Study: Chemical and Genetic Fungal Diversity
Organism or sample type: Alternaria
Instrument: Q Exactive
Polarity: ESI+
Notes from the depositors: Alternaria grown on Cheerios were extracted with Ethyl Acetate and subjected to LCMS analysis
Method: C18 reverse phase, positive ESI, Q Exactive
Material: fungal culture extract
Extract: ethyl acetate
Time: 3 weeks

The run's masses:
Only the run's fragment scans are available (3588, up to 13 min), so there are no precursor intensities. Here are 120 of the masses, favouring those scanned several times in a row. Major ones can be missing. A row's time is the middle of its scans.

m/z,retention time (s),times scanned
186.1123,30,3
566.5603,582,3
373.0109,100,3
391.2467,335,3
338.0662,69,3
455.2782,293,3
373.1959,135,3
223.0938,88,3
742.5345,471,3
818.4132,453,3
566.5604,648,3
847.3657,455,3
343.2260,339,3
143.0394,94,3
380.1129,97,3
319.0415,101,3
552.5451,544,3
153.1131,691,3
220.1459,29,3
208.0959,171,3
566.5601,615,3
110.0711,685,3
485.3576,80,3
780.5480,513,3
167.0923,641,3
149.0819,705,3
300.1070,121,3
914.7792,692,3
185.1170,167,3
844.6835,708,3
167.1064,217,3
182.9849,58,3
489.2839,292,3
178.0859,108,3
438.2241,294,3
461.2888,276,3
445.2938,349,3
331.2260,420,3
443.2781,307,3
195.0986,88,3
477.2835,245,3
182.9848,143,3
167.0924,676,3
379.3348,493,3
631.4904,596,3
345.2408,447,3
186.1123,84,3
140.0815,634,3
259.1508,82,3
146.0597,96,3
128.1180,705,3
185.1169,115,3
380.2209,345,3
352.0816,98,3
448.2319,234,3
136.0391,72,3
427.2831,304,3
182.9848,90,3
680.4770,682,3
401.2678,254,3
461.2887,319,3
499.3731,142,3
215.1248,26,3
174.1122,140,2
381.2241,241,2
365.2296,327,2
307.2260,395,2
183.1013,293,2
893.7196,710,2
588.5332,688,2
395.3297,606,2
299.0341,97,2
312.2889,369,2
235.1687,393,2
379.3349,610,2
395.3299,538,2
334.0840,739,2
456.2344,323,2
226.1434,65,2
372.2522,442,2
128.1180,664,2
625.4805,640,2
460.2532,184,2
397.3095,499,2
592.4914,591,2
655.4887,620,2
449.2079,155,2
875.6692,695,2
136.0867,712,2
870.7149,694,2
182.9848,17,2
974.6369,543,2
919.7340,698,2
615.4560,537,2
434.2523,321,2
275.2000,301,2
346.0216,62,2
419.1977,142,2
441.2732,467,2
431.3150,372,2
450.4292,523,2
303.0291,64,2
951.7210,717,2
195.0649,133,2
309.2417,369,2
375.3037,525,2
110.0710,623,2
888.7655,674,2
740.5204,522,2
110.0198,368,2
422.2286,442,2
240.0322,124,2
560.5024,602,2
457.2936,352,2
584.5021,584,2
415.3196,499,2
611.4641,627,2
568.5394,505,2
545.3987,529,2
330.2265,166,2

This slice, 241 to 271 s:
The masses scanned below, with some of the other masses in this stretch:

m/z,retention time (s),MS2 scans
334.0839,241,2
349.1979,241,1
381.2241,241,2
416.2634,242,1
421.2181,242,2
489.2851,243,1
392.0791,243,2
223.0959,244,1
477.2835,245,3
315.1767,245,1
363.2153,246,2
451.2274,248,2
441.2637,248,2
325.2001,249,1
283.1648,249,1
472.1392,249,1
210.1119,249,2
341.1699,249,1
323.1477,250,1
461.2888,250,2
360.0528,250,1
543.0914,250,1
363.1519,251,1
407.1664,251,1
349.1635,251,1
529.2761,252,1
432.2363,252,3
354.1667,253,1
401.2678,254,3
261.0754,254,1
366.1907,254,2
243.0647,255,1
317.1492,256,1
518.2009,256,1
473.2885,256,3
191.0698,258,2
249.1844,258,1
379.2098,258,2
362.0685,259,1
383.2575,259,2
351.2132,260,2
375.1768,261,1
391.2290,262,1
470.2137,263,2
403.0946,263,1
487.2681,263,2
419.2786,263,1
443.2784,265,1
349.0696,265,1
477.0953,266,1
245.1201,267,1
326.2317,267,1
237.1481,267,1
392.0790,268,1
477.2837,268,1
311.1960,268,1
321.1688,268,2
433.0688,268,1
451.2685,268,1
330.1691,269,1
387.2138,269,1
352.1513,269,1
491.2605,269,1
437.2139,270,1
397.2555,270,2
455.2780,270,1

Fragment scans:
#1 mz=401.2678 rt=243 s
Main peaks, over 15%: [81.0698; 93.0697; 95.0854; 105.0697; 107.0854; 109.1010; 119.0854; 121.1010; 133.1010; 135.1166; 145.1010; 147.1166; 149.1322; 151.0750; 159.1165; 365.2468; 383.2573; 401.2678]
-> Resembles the [M+H]+ spectrum of terpestacin (CC1=CCC2(C)C(=O)C(=O)C(=C(C)CO)C2CCC(C)C(O)CCC(C)=CCC1, m/z 403.2843); the precursor differs by -H2. So [M+H]+ of C25H36O4. Probably two fewer hydrogens (one more ring or double bond); the site is not known. The formula is firmer than the structure.
Fragment ions:
- m/z 401.2678 C25H37O4+ (precursor)
- m/z 383.2573 C25H35O3+ loss of H2O
- m/z 365.2468 C25H33O2+ loss of 2 H2O
- m/z 159.1165 C12H15+
- m/z 151.0750 C9H11O2+
- m/z 149.1322 C11H17+
- m/z 147.1166 C11H15+
- m/z 145.1010 C11H13+
- m/z 135.1166 C10H15+
- m/z 133.1010 C10H13+
- m/z 119.0854 C9H11+
- m/z 109.1010 C8H13+
- m/z 107.0854 C8H11+
- m/z 105.0697 C8H9+
- m/z 95.0854 C7H11+
- m/z 93.0697 C7H9+
- m/z 81.0698 C6H9+

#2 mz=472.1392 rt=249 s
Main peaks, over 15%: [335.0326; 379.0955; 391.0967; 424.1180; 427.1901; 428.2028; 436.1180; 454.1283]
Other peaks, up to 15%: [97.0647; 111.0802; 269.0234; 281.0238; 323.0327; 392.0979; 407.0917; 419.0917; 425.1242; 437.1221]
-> Losses from the precursor: H2O to 454.1283, 2 H2O to 436.1180. Candidate ion formulas, none certain: C27H22NO7+ 0.60. Under C27H22NO7+: assigned ions: 454.1283 C27H20NO6+, 436.1180 C27H18NO5+, 424.1180 C26H18NO5+, 419.0917 C27H15O5+, 407.0917 C26H15O5+, 391.0967 C26H15O4+, 379.0955 C25H15O4+, 111.0802 C7H11O+, 97.0647 C6H9O+.

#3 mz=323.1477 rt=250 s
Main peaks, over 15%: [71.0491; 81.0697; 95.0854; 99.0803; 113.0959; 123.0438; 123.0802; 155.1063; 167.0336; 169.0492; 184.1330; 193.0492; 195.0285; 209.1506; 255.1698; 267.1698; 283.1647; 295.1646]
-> [M+H]+ of C17H22O6; best candidate, uncertain: COC1CCCC(C)OC(=O)Cc2cc(O)cc(O)c2C(=O)C1.
Fragment ions:
- m/z 195.0285 C9H7O5+ loss of C8H16O
- m/z 193.0492 C10H9O4+ loss of C7H14O2
- m/z 169.0492 C8H9O4+ loss of C9H14O2
- m/z 167.0336 C8H7O4+ loss of C9H16O2
- m/z 155.1063 C9H15O2+ loss of C8H8O4
- m/z 123.0802 C8H11O+
- m/z 123.0438 C7H7O2+
- m/z 113.0959 C7H13O+
- m/z 99.0803 C6H11O+
- m/z 95.0854 C7H11+
- m/z 81.0697 C6H9+
- m/z 71.0491 C4H7O+
Structure candidates for C17H22O6 [M+H]+, most likely first:
- COC1CCCC(C)OC(=O)Cc2cc(O)cc(O)c2C(=O)C1 0.55
- COC1CCC(=O)c2c(O)cc(O)cc2CC(=O)OC(C)CC1 0.05
- something else 0.40

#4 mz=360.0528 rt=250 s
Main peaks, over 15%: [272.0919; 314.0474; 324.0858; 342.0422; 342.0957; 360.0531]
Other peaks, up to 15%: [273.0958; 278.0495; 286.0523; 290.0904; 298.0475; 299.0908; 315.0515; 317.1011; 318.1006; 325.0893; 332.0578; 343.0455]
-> Likely formula C17H13NO6S ([M+H]+, ion C17H14NO6S+).
Fragment ions:
- m/z 360.0531 C17H14NO6S+ (precursor)
- m/z 342.0422 C17H12NO5S+ loss of H2O
- m/z 332.0578 C16H14NO5S+ loss of CO
- m/z 314.0474 C16H12NO4S+ loss of CH2O2
- m/z 286.0523 C15H12NO3S+ loss of C2H2O3
- m/z 272.0919 C15H14NO4+ loss of C2O2S

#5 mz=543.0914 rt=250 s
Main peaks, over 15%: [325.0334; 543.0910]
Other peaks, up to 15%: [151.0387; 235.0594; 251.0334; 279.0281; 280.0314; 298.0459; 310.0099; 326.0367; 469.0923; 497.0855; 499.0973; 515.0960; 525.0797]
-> Candidate ion formulas, none certain: C29H19O11+ 0.87.

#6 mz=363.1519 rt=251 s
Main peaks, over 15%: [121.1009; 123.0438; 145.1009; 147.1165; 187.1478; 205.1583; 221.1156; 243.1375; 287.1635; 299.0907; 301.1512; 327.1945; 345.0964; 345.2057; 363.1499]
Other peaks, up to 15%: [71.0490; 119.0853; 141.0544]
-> Ion formula probably C16H24N2NaO6+. This ion alone may not settle the call.
Fragment ions:
- m/z 363.1499 C16H24N2NaO6+ (precursor)
- m/z 301.1512 C15H22N2NaO3+ loss of CH2O3
- m/z 205.1583 C14H21O+ loss of C2H3N2NaO5
- m/z 187.1478 C14H19+ loss of C2H5N2NaO6
- m/z 147.1165 C11H15+
- m/z 145.1009 C11H13+
- m/z 141.0544 C7H9O3+
- m/z 123.0438 C7H7O2+
- m/z 119.0853 C9H11+
- m/z 71.0490 C4H7O+

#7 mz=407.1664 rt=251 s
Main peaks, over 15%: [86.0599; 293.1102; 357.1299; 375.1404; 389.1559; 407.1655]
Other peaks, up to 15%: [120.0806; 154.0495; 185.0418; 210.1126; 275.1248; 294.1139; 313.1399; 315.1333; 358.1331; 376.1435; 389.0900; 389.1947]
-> Ion formula probably C19H28NaO8+. A better scan would help confirm this.
Fragment ions:
- m/z 407.1655 C19H28NaO8+ (precursor)
- m/z 389.1559 C19H26NaO7+ loss of H2O
- m/z 375.1404 C18H24NaO7+ loss of CH4O
- m/z 275.1248 C14H20NaO4+ loss of C5H8O4

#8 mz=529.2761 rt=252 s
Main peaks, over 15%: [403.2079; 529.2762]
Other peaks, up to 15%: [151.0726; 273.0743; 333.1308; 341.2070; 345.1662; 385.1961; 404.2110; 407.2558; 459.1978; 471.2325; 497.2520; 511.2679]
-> Likely formula C28H42O8 ([M+Na]+, ion C28H42NaO8+).
Fragment ions:
- m/z 529.2762 C28H42NaO8+ (precursor)
- m/z 459.1978 C23H32NaO8+ loss of C5H10
- m/z 403.2079 C21H32NaO6+ loss of C7H10O2
- m/z 345.1662 C18H26NaO5+ loss of C10H16O3
- m/z 341.2070 C20H30NaO3+ loss of C8H12O5
- m/z 333.1308 C16H22NaO6+ loss of C12H20O2
- m/z 273.0743 C15H13O5+

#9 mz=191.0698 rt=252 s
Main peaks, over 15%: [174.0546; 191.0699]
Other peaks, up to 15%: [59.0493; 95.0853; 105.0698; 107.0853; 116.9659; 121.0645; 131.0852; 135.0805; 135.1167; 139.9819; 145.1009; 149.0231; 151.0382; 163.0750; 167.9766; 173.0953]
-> Ion formula C11H11O3+; adduct and structure open. A better scan would help confirm this.

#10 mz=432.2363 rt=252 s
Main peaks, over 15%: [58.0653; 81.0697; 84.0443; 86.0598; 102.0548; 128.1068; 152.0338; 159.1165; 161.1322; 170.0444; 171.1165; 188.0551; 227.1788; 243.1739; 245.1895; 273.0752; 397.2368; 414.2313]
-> Fragments with one fitting formula: 171.1165 C13H15+, 170.0444 C7H8NO4+, 161.1322 C12H17+, 159.1165 C12H15+, 128.1068 C7H14NO+, 102.0548 C4H8NO2+, 86.0598 C4H8NO+, 84.0443 C4H6NO+, 81.0697 C6H9+, 58.0653 C3H8N+. Candidate ion formulas, none certain: C24H34NO6+ 0.49.

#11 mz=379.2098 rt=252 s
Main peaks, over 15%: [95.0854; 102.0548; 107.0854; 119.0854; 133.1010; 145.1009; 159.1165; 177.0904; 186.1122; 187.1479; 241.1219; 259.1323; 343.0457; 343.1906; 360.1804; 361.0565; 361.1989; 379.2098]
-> Likely formula C21H30O6 ([M+H]+, ion C21H31O6+).
Fragment ions:
- m/z 379.2098 C21H31O6+ (precursor)
- m/z 361.1989 C21H29O5+ loss of H2O
- m/z 343.1906 C21H27O4+ loss of 2 H2O
- m/z 259.1323 C16H19O3+ loss of C5H12O3
- m/z 187.1479 C14H19+ loss of C7H12O6
- m/z 177.0904 C11H13O2+
- m/z 159.1165 C12H15+
- m/z 145.1009 C11H13+
- m/z 133.1010 C10H13+
- m/z 119.0854 C9H11+
- m/z 107.0854 C8H11+
- m/z 95.0854 C7H11+

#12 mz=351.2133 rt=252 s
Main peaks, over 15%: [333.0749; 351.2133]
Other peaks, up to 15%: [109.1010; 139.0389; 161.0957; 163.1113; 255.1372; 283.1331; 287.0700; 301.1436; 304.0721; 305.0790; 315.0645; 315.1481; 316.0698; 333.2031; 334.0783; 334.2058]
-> Likely formula C18H32O5 ([M+Na]+, ion C18H32NaO5+).

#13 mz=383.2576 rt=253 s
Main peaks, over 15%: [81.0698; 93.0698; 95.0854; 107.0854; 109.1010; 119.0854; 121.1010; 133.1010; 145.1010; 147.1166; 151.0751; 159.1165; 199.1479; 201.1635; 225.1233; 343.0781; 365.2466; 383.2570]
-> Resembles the [M+H-H2O]+ spectrum of 9-acetyl-17-hydroxy-10,14-dimethyl-20-oxahexacyclo[11.9.0.0<2,10>.0<4,9>.0<14, 19>.0<19,21>]docosane (CC(=O)C12CCCCC1CC1C3CC4OC45CC(O)CCC5(C)C3CCC12C, m/z 369.2788); the precursor differs by +O -H2. That gives C25H35O3+. Treat the relationship as a lead only.
Fragment ions:
- m/z 383.2570 C25H35O3+ (precursor)
- m/z 365.2466 C25H33O2+ loss of H2O
- m/z 201.1635 C15H21+ loss of C10H14O3
- m/z 199.1479 C15H19+ loss of C10H16O3
- m/z 159.1165 C12H15+
- m/z 147.1166 C11H15+
- m/z 145.1010 C11H13+
- m/z 133.1010 C10H13+
- m/z 119.0854 C9H11+
- m/z 109.1010 C8H13+
- m/z 107.0854 C8H11+
- m/z 95.0854 C7H11+
- m/z 93.0698 C7H9+
- m/z 81.0698 C6H9+

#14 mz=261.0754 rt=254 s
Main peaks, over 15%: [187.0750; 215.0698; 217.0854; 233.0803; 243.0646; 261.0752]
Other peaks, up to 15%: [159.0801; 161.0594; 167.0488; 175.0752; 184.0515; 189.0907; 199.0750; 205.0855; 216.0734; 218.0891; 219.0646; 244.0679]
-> Likely formula C14H12O5 ([M+H]+, ion C14H13O5+).
Fragment ions:
- m/z 261.0752 C14H13O5+ (precursor)
- m/z 243.0646 C14H11O4+ loss of H2O
- m/z 233.0803 C13H13O4+ loss of CO
- m/z 219.0646 C12H11O4+ loss of C2H2O
- m/z 217.0854 C13H13O3+ loss of CO2
- m/z 215.0698 C13H11O3+ loss of CH2O2
- m/z 199.0750 C13H11O2+ loss of CH2O3
- m/z 189.0907 C12H13O2+ loss of C2O3
- m/z 187.0750 C12H11O2+ loss of C2H2O3
- m/z 167.0488 C12H7O+ loss of C2H6O4
- m/z 159.0801 C11H11O+ loss of C3H2O4
Structure candidates, most likely first:
- 1-deoxyrubralactone, COc1cc(O)c2c(=O)oc3c(c2c1)C(C)CC3=O as [M+H]+ 0.09
- Alternarienonic acid, COc1cc(O)c(C(=O)O)c(C2=C(C)CC(O)C2=O)c1 as [M+H-H2O]+ 0.07
- something else 0.84

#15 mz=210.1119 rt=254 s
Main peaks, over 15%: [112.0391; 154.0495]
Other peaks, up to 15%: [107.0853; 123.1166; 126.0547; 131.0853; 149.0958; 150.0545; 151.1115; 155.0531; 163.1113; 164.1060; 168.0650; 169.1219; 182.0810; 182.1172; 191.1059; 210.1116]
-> Ion formula C11H16NO3+; adduct and structure open.
Fragment ions:
- m/z 210.1116 C11H16NO3+ (precursor)
- m/z 168.0650 C8H10NO3+ loss of C3H6
- m/z 154.0495 C7H8NO3+ loss of C4H8
- m/z 150.0545 C8H8NO2+ loss of C3H8O
- m/z 112.0391 C5H6NO2+ loss of C6H10O

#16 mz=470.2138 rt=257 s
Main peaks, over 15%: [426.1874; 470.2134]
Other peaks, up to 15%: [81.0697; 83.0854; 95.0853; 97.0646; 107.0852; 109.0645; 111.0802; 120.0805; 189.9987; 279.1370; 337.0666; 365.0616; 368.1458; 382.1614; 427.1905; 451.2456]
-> Likely formula C24H33NO7 ([M+Na]+, ion C24H33NNaO7+).
Fragment ions:
- m/z 470.2134 C24H33NNaO7+ (precursor)
- m/z 426.1874 C22H29NNaO6+ loss of C2H4O

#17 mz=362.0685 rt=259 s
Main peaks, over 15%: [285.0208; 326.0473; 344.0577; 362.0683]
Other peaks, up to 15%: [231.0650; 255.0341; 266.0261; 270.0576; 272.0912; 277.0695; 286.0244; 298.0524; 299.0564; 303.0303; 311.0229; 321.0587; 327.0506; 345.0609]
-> Likely formula C17H15NO6S ([M+H]+, ion C17H16NO6S+).
Fragment ions:
- m/z 362.0683 C17H16NO6S+ (precursor)
- m/z 344.0577 C17H14NO5S+ loss of H2O
- m/z 326.0473 C17H12NO4S+ loss of 2 H2O
- m/z 298.0524 C16H12NO3S+ loss of CH2O2 + H2O
- m/z 285.0208 C15H9O4S+ loss of C2H7NO2
- m/z 272.0912 C15H14NO4+ loss of C2H2O2S
- m/z 270.0576 C15H12NO2S+ loss of C2H4O4

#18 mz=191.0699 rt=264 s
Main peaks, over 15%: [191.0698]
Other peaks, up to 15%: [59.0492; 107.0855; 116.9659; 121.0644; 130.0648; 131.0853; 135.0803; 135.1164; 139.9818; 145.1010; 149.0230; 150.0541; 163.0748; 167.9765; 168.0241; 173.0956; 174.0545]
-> Probably not a sample metabolite as such: calcium adduct ion, CaC5H15N2O3+.

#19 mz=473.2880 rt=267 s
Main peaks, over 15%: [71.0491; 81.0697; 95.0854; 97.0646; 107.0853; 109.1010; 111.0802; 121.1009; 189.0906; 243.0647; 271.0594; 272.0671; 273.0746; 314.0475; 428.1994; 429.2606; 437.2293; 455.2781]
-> Ion formula probably C28H41O6+. A better scan would help confirm this.
Fragment ions:
- m/z 455.2781 C28H39O5+ loss of H2O
- m/z 273.0746 C15H13O5+
- m/z 272.0671 C15H12O5+•
- m/z 243.0647 C14H11O4+
- m/z 189.0906 C12H13O2+
- m/z 111.0802 C7H11O+
- m/z 109.1010 C8H13+
- m/z 107.0853 C8H11+
- m/z 97.0646 C6H9O+
- m/z 95.0854 C7H11+
- m/z 81.0697 C6H9+
- m/z 71.0491 C4H7O+
Structure candidates for C28H40O6 [M+H]+, most likely first:
- CC1=CC(C)CCC2OC(C3=C(O)C(=O)C=C4OC(O)(C=C43)C(C)CC(C)C1)C(C)C(O)C2C 0.10
- CC1CC(C(C)(O)C2CCC3C4C5OC5C5(O)CC=CC(=O)C5(C)C4CCC32C)OC(=O)C1C 0.08
- something else 0.82

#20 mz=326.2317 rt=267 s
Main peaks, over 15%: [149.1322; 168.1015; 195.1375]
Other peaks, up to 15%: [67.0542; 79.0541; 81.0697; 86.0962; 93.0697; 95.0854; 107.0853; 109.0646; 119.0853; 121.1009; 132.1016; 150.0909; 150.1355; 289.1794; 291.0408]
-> Likely formula C18H31NO4 ([M+H]+, ion C18H32NO4+).
Fragment ions:
- m/z 195.1375 C12H19O2+ loss of C6H13NO2
- m/z 168.1015 C9H14NO2+ loss of C9H18O2
- m/z 150.0909 C9H12NO+ loss of C9H20O3
- m/z 149.1322 C11H17+ loss of C7H15NO4
- m/z 132.1016 C6H14NO2+ loss of C12H18O2
- m/z 119.0853 C9H11+
- m/z 109.0646 C7H9O+
- m/z 107.0853 C8H11+
- m/z 95.0854 C7H11+
- m/z 93.0697 C7H9+
- m/z 86.0962 C5H12N+
- m/z 81.0697 C6H9+
- m/z 79.0541 C6H7+
- m/z 67.0542 C5H7+
Structure candidates for C18H31NO4 [M+H]+, most likely first:
- N-<9,10-dihydrojasmonoyl>-(S)-isoleucine, CCCCCC1C(=O)CCC1CC(=O)NC(C(=O)O)C(C)CC 0.18
- something else 0.82

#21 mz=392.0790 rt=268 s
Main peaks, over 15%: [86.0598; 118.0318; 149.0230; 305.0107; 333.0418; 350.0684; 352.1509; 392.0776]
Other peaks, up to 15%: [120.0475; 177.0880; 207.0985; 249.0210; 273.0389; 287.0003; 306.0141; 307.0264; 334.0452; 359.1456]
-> Likely formula C18H17NO7S ([M+H]+, ion C18H18NO7S+).
Fragment ions:
- m/z 392.0776 C18H18NO7S+ (precursor)
- m/z 350.0684 C16H16NO6S+ loss of C2H2O
- m/z 333.0418 C16H13O6S+ loss of C2H5NO
- m/z 307.0264 C14H11O6S+ loss of C4H7NO
- m/z 305.0107 C14H9O6S+ loss of C4H9NO
- m/z 273.0389 C14H9O6+ loss of C4H9NOS
- m/z 249.0210 C12H9O4S+ loss of C6H9NO3
- m/z 149.0230 C8H5O3+
- m/z 120.0475 C4H10NOS+
- m/z 118.0318 C4H8NOS+
- m/z 86.0598 C4H8NO+

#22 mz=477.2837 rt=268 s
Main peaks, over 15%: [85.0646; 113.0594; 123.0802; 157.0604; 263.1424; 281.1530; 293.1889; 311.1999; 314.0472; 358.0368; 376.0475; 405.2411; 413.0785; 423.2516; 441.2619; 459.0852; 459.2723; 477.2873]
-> Losses from the precursor: H2O to 459.2723, 2 H2O to 441.2619, 3 H2O to 423.2516. Fragments with one fitting formula: 157.0604 C6H9N2O3+, 123.0802 C8H11O+, 113.0594 C6H9O2+, 85.0646 C5H9O+.

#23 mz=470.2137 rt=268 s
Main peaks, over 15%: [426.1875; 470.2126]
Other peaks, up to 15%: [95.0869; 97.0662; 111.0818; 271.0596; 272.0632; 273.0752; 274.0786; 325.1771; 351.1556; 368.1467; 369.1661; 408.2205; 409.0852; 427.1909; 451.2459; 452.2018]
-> Ion formula probably C24H33NNaO7+. A better scan would help confirm this.
Fragment ions:
- m/z 470.2126 C24H33NNaO7+ (precursor)
- m/z 452.2018 C24H31NNaO6+ loss of H2O
- m/z 426.1875 C22H29NNaO6+ loss of C2H4O
- m/z 369.1661 C20H26NaO5+ loss of C4H7NO2
- m/z 368.1467 C19H23NNaO5+ loss of C5H10O2
- m/z 351.1556 C20H24NaO4+ loss of C4H9NO3
- m/z 325.1771 C19H26NaO3+ loss of C5H7NO4
- m/z 273.0752 C15H13O5+ loss of C9H20NNaO2
- m/z 271.0596 C15H11O5+

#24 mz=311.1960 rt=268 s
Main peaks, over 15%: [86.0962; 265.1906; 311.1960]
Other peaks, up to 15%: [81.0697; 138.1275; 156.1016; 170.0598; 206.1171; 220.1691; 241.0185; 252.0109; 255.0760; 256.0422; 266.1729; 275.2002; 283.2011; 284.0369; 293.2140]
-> Likely formula C16H26N2O4 ([M+H]+, ion C16H27N2O4+).
Fragment ions:
- m/z 311.1960 C16H27N2O4+ (precursor)
- m/z 283.2011 C15H27N2O3+ loss of CO
- m/z 265.1906 C15H25N2O2+ loss of CH2O2
- m/z 220.1691 C14H22NO+ loss of C2H5NO3
- m/z 206.1171 C12H16NO2+ loss of C4H11NO2
- m/z 170.0598 C11H8NO+
- m/z 156.1016 C8H14NO2+ loss of C8H13NO2
- m/z 138.1275 C9H16N+ loss of C7H11NO4
- m/z 86.0962 C5H12N+
- m/z 81.0697 C6H9+

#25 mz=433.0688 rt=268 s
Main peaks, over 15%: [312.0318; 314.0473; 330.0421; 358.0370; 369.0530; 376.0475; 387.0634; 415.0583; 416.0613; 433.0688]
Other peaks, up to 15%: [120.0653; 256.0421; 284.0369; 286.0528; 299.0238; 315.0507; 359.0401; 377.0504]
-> Probably not a sample metabolite as such: iron adduct ion, FeC18H21N2O7+.

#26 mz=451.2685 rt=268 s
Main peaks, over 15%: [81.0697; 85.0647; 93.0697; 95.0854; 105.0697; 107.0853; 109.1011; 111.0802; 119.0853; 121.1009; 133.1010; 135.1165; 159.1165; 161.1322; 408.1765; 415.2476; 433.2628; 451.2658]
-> Likely formula C25H38O7 ([M+H]+, ion C25H39O7+).
Fragment ions:
- m/z 451.2658 C25H39O7+ (precursor)
- m/z 415.2476 C25H35O5+ loss of 2 H2O
- m/z 161.1322 C12H17+
- m/z 159.1165 C12H15+
- m/z 135.1165 C10H15+
- m/z 133.1010 C10H13+
- m/z 119.0853 C9H11+
- m/z 111.0802 C7H11O+
- m/z 109.1011 C8H13+
- m/z 107.0853 C8H11+
- m/z 105.0697 C8H9+
- m/z 95.0854 C7H11+
- m/z 93.0697 C7H9+
- m/z 85.0647 C5H9O+
- m/z 81.0697 C6H9+

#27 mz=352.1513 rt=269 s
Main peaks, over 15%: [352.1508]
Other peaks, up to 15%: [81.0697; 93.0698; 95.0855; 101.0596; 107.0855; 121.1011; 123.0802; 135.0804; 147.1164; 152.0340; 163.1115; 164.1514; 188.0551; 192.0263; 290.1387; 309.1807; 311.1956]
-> Likely formula C19H23NO4 ([M+Na]+, ion C19H23NNaO4+). This ion alone may not settle the call.
Fragment ions:
- m/z 352.1508 C19H23NNaO4+ (precursor)
- m/z 290.1387 C16H20NO4+ loss of C3H3Na
- m/z 192.0263 C7H7NNaO4+ loss of C12H16
- m/z 163.1115 C11H15O+ loss of C8H8NNaO3
- m/z 152.0340 C7H6NO3+
- m/z 147.1164 C11H15+
- m/z 135.0804 C9H11O+
- m/z 123.0802 C8H11O+
- m/z 107.0855 C8H11+
- m/z 101.0596 C5H9O2+
- m/z 95.0855 C7H11+
- m/z 93.0698 C7H9+
- m/z 81.0697 C6H9+

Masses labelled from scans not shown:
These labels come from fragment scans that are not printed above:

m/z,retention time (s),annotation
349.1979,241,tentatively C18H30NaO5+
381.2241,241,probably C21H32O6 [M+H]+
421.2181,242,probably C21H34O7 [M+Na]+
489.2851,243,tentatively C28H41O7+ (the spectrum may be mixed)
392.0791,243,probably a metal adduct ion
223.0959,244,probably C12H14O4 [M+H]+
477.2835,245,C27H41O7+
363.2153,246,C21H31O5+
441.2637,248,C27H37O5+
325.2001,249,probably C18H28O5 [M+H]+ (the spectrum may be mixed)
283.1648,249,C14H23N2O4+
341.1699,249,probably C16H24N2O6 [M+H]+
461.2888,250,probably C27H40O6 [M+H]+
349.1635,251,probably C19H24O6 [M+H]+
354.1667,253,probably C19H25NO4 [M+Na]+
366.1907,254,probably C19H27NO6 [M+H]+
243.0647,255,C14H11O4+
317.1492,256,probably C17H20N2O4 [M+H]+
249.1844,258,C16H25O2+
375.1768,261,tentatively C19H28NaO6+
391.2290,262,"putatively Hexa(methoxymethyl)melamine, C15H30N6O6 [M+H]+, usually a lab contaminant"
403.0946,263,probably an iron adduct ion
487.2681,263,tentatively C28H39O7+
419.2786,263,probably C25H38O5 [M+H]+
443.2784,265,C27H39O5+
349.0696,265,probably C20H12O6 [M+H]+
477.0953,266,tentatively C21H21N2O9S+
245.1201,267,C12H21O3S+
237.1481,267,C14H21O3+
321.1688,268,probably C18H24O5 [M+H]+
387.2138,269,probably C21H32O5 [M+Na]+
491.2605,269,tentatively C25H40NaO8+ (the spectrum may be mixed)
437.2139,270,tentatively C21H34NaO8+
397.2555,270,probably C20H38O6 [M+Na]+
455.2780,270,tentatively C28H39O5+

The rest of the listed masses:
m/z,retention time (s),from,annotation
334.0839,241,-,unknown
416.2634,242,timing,probably [M+NH4]+ of the molecule that gives 421.2181 (C21H34O7)
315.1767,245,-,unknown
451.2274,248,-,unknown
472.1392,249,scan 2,unknown
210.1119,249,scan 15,C11H16NO3+
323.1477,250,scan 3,"tentatively COC1CCCC(C)OC(=O)Cc2cc(O)cc(O)c2C(=O)C1, C17H22O6 [M+H]+"
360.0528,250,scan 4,probably C17H13NO6S [M+H]+
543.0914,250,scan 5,unknown
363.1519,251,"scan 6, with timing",probably [M+Na]+ of the molecule that gives 341.1699 (C16H24N2O6)
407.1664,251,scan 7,tentatively C19H28NaO8+
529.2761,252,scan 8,probably C28H42O8 [M+Na]+
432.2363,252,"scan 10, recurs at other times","unknown (perhaps background, or a peak's tail)"
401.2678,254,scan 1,probably C25H36O4 [M+H]+
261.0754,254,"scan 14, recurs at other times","probably C14H12O5 [M+H]+ (perhaps background, or a peak's tail)"
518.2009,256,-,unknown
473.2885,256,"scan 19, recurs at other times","tentatively C28H41O6+ (perhaps background, or a peak's tail)"
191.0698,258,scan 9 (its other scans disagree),probably C11H11O3+
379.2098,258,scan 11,probably C21H30O6 [M+H]+
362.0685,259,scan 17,probably C17H15NO6S [M+H]+
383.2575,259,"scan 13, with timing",probably [M+H-2H2O]+ of the molecule that gives 419.2786 (C25H38O5)
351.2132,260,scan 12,probably C18H32O5 [M+Na]+
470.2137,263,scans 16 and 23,probably C24H33NO7 [M+Na]+
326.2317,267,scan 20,probably C18H31NO4 [M+H]+
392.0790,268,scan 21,probably C18H17NO7S [M+H]+
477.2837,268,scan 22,unknown
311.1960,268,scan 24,probably C16H26N2O4 [M+H]+
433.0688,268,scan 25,probably an iron adduct ion
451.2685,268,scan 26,probably C25H38O7 [M+H]+
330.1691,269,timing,probably [M+H]+ of the molecule that gives 352.1513 (C19H23NO4)
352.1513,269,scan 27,probably C19H23NO4 [M+Na]+

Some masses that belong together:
- At 242 s, 2 masses probably come from one molecule, C21H34O7: 421.2181 [M+Na]+ and 416.2634 [M+NH4]+.
- At 249 s, 2 masses probably come from one molecule, C16H24N2O6: 341.1699 [M+H]+ and 363.1519 [M+Na]+.
- At 263 s, 2 masses probably come from one molecule, C25H38O5: 419.2786 [M+H]+ and 383.2575 [M+H-2H2O]+.
- At 269 s, 2 masses probably come from one molecule, C19H23NO4: 352.1513 [M+Na]+ and 330.1691 [M+H]+.